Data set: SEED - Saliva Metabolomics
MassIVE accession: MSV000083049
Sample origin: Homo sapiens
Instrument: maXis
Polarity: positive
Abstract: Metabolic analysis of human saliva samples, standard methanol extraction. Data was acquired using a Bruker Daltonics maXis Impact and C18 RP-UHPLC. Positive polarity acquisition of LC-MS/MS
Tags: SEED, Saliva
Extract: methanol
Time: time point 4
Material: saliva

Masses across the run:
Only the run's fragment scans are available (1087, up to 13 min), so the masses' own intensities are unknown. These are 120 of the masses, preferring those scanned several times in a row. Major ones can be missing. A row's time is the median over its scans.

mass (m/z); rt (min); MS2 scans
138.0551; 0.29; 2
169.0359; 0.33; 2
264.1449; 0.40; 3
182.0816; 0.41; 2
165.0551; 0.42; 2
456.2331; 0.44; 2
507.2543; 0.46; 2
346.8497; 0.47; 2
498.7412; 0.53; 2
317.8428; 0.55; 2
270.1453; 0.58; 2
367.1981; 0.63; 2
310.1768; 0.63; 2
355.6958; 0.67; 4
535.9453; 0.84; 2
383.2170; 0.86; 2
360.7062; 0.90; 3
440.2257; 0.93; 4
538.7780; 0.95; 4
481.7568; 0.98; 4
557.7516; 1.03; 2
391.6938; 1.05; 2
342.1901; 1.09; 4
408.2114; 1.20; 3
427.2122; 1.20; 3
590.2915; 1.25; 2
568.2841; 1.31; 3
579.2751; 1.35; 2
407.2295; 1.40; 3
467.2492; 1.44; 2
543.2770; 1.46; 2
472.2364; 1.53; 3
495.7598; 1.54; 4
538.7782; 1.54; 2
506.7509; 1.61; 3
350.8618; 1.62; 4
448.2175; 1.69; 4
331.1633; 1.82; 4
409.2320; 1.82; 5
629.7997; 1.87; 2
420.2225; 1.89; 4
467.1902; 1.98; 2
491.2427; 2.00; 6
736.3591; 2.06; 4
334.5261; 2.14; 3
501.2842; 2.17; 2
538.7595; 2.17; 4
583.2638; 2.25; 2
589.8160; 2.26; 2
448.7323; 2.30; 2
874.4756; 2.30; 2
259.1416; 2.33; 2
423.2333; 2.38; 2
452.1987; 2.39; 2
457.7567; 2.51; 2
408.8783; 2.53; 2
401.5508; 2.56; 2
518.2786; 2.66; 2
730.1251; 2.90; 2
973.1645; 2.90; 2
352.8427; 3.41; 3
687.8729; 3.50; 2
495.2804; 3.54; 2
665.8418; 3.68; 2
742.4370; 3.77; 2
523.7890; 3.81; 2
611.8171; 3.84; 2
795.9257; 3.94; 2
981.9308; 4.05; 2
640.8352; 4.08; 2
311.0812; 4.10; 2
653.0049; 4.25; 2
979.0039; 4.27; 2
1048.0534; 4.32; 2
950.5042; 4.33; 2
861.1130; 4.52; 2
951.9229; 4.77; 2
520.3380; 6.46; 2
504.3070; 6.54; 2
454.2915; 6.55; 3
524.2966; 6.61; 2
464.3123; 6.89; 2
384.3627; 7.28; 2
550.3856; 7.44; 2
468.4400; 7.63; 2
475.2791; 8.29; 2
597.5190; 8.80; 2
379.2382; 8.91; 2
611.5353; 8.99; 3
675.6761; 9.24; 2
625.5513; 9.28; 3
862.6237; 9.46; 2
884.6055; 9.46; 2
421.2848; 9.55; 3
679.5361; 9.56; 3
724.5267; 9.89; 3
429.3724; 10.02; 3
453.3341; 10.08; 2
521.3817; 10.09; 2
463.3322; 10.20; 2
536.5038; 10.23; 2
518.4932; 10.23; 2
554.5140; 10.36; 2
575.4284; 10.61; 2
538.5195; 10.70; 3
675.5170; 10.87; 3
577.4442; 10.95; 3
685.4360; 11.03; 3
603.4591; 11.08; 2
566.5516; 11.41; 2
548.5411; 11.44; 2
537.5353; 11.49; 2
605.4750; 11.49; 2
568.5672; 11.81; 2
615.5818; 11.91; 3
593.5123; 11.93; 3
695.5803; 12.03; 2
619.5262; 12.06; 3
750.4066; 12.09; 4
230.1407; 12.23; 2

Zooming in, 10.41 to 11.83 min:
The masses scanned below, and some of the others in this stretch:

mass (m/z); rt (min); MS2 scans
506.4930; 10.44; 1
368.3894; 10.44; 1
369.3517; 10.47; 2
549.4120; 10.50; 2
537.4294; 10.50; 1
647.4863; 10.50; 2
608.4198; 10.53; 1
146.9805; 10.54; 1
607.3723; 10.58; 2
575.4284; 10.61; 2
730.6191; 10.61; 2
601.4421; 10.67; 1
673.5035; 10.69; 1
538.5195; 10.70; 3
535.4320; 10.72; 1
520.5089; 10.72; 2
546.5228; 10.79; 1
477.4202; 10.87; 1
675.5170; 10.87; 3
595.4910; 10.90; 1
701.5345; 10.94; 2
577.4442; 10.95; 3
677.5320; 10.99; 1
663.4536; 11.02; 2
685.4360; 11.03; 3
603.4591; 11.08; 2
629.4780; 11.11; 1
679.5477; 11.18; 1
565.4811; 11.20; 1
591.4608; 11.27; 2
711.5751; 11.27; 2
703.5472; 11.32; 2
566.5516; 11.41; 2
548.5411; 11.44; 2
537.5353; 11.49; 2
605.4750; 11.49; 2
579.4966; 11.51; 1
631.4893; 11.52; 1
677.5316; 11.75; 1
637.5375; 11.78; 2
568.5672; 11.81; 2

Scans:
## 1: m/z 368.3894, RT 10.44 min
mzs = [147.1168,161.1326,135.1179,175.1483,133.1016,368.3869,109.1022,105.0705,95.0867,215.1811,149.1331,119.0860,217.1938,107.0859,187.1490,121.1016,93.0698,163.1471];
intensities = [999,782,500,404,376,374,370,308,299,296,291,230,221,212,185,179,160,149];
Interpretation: Ion formula probably C24H50NO+. This scan alone may not settle the call.

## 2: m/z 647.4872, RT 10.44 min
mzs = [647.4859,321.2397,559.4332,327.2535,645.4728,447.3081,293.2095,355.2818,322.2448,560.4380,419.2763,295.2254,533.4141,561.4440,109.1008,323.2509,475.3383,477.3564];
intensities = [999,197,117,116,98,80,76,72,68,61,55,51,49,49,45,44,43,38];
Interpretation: Not annotated.

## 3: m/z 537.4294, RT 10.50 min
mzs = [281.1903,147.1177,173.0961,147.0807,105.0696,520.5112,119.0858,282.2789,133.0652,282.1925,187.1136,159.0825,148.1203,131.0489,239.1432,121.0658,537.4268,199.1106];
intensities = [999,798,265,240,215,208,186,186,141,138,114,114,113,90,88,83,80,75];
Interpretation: Low-mass fragments fit 147.1177 C11H15+, 121.0658 C8H9O+, 119.0858 C9H11+, 105.0696 C8H9+.

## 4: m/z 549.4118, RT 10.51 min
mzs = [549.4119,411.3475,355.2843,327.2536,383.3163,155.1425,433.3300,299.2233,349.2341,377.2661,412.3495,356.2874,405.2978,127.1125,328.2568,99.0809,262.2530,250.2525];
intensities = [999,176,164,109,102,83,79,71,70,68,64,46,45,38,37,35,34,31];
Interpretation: Ion formula probably C31H58NaO6+.
Peaks:
- 99.0809 C6H11O+
- 127.1125 C8H15O+
- 155.1425 C10H19O+
- 299.2233 C17H31O4+
- 349.2341 C19H34NaO4+
- 377.2661 C21H38NaO4+
- 405.2978 C23H42NaO4+
- 433.3300 C25H46NaO4+
- 549.4119 C31H58NaO6+ precursor

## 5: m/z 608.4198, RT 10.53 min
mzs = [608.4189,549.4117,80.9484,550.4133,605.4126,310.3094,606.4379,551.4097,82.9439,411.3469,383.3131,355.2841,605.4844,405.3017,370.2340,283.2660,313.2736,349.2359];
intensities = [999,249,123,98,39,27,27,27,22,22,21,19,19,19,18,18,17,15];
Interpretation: Ion C36H60NNaO3P+, likely [M+Na]+ of C36H60NO3P; structure open. Another ion of the same compound would help confirm this.

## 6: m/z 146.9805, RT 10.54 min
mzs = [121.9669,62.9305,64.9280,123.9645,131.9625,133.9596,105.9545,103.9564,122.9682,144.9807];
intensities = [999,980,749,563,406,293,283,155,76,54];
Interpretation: Reads as inorganic or metal-containing ion.

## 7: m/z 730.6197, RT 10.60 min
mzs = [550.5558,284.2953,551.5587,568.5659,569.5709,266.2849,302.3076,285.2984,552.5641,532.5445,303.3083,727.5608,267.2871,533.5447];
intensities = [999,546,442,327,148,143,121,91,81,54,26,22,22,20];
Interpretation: Likely the lipid HexCer 36:0;O2 (C42H83NO8, [M+H]+).
Peaks:
- 266.2849 C18H36N+
- 284.2953 C18H38NO+
- 302.3076 C18H40NO2+
- 532.5445 C36H70NO+
- 550.5558 C36H72NO2+
- 568.5659 C36H74NO3+

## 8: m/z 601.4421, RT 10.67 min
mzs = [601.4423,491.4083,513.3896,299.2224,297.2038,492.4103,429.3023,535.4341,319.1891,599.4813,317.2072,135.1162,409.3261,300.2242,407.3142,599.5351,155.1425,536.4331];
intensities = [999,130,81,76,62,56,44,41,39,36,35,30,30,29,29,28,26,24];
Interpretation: Ion formula probably C35H62NaO6+.
Peaks:
- 135.1162 C10H15+
- 155.1425 C10H19O+
- 297.2038 C15H30NaO4+
- 299.2224 C17H31O4+
- 317.2072 C18H30NaO3+
- 409.3261 C23H46NaO4+
- 513.3896 C31H54NaO4+ loss of C4H8O2
- 601.4423 C35H62NaO6+ precursor

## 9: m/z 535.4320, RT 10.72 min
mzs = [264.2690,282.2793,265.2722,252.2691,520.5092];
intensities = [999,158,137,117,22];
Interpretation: Formula candidates: C28H59N2O7+, score 0.19.

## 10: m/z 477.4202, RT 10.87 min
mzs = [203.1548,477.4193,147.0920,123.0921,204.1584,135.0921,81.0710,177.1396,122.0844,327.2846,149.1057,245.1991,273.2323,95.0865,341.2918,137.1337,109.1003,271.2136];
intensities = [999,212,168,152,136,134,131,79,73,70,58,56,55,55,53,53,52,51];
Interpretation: Low-mass fragments fit 137.1337 C10H17+, 123.0921 C7H11N2+, 95.0865 C7H11+, 81.0710 C6H9+. Formula candidates: C33H53N2+, score 0.49.

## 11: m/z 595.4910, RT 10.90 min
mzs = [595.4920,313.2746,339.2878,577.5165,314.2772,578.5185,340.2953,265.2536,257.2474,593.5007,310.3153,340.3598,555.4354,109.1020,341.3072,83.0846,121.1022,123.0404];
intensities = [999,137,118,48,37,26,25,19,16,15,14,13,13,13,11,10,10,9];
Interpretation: Ion formula probably C36H67O6+. This spectrum alone may not be enough to confirm it.
Peaks:
- 83.0846 C6H11+
- 109.1020 C8H13+
- 121.1022 C9H13+
- 257.2474 C16H33O2+
- 265.2536 C18H33O+
- 313.2746 C19H37O3+
- 339.2878 C21H39O3+
- 341.3072 C21H41O3+
- 595.4920 C36H67O6+ precursor

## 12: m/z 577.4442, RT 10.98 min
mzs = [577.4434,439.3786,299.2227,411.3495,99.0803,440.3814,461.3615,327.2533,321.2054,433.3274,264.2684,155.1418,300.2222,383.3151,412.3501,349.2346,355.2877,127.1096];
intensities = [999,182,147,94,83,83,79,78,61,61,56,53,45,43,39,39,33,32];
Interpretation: Ion formula probably C33H62NaO6+.
Peaks:
- 99.0803 C6H11O+
- 299.2227 C17H31O4+
- 321.2054 C17H30NaO4+
- 349.2346 C19H34NaO4+
- 355.2877 C21H39O4+
- 411.3495 C25H47O4+
- 433.3274 C25H46NaO4+
- 461.3615 C27H50NaO4+
- 577.4434 C33H62NaO6+ precursor

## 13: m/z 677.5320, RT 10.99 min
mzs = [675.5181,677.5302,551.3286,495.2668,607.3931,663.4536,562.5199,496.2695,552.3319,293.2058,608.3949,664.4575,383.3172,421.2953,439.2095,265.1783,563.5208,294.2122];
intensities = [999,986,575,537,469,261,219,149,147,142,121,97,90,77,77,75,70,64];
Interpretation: Ion formula probably C39H74NaO7+.

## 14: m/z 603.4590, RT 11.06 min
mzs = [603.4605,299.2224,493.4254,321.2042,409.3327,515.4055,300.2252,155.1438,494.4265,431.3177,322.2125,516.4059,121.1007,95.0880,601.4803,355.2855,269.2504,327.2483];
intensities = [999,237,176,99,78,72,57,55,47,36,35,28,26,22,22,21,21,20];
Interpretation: Ion formula probably C35H64NaO6+.
Peaks:
- 121.1007 C9H13+
- 155.1438 C10H19O+
- 299.2224 C17H31O4+
- 355.2855 C21H39O4+
- 515.4055 C31H56NaO4+ loss of C4H8O2
- 603.4605 C35H64NaO6+ precursor

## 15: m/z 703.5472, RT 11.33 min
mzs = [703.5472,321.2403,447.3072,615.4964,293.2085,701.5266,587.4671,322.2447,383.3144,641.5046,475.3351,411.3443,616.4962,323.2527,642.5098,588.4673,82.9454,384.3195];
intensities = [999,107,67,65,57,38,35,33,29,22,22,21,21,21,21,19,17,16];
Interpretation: Ion formula probably C41H76NaO7+.
Peaks:
- 293.2085 C16H30NaO3+
- 321.2403 C18H34NaO3+
- 447.3072 C25H44NaO5+
- 587.4671 C35H64NaO5+
- 703.5472 C41H76NaO7+ precursor

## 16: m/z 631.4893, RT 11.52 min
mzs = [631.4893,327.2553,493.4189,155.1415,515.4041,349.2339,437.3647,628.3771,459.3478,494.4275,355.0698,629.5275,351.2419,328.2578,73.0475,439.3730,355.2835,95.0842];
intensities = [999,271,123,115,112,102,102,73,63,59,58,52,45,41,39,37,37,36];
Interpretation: Ion formula probably C37H68NaO6+.
Peaks:
- 327.2553 C19H35O4+
- 349.2339 C19H34NaO4+
- 437.3647 C27H49O4+
- 439.3730 C25H52NaO4+
- 459.3478 C27H48NaO4+
- 515.4041 C31H56NaO4+
- 631.4893 C37H68NaO6+ precursor

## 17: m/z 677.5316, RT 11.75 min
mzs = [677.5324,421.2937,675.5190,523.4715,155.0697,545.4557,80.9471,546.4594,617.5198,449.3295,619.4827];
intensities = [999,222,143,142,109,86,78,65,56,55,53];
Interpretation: Ion formula probably C39H74NaO7+.
Peaks:
- 155.0697 C8H11O3+
- 421.2937 C23H42NaO5+
- 545.4557 C33H62NaO4+
- 617.5198 C39H69O5+
- 677.5324 C39H74NaO7+ precursor

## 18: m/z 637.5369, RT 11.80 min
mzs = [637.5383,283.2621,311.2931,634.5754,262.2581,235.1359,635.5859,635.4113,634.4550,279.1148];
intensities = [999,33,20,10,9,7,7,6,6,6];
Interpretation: Ion formula probably C39H73O6+. This scan alone may not settle the call.
Peaks:
- 283.2621 C18H35O2+
- 311.2931 C20H39O2+
- 637.5383 C39H73O6+ precursor

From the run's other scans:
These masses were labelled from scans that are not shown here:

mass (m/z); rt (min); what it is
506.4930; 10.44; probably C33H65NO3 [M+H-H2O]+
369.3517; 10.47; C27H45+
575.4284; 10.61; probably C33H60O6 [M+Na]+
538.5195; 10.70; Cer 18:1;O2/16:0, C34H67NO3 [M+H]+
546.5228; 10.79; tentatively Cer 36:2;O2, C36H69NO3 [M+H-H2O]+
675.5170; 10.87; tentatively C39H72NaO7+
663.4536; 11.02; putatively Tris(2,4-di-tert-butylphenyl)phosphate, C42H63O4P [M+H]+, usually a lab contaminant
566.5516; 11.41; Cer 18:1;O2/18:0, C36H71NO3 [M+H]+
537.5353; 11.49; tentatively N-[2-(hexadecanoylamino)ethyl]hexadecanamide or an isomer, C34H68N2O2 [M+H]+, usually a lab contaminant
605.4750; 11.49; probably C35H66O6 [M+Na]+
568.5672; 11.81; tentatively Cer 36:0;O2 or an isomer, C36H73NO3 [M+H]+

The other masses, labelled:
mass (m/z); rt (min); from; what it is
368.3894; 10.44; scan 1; tentatively C24H50NO+
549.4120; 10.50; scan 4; tentatively C31H58NaO6+
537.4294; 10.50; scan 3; no label
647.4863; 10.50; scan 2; no label
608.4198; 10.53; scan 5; probably C36H60NO3P [M+Na]+
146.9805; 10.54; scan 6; probably an inorganic or metal-containing ion
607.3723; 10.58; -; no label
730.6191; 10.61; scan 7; likely HexCer 36:0;O2, C42H83NO8 [M+H]+
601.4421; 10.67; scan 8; tentatively C35H62NaO6+
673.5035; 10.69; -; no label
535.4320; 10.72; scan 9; no label
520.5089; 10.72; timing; probably [M+H-H2O]+ of the molecule that gives 538.5195 (Cer 18:1;O2/16:0)
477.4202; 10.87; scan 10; no label
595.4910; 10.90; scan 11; tentatively C36H67O6+
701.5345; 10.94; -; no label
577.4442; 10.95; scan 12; tentatively C33H62NaO6+
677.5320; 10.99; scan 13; tentatively C39H74NaO7+
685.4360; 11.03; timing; probably [M+Na]+ of the molecule that gives 663.4536 (putatively Tris(2,4-di-tert-butylphenyl)phosphate), usually a lab contaminant
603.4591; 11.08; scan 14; tentatively C35H64NaO6+
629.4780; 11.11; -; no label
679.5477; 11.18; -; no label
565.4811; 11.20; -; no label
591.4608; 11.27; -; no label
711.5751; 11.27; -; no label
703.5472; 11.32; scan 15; tentatively C41H76NaO7+
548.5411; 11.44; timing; probably [M+H-H2O]+ of the molecule that gives 566.5516 (Cer 18:1;O2/18:0)
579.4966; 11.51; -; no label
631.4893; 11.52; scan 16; tentatively C37H68NaO6+
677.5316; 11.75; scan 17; tentatively C39H74NaO7+
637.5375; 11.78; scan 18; tentatively C39H73O6+

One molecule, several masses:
- At 10.70 min, 2 masses probably come from one molecule, Cer 18:1;O2/16:0 (C34H67NO3): 538.5195 [M+H]+ and 520.5089 [M+H-H2O]+.
- At 11.02 min, 2 masses probably come from one molecule, putatively Tris(2,4-di-tert-butylphenyl)phosphate (C42H63O4P), usually a lab contaminant: 663.4536 [M+H]+ and 685.4360 [M+Na]+.
- At 11.41 min, 2 masses probably come from one molecule, Cer 18:1;O2/18:0 (C36H71NO3): 566.5516 [M+H]+ and 548.5411 [M+H-H2O]+.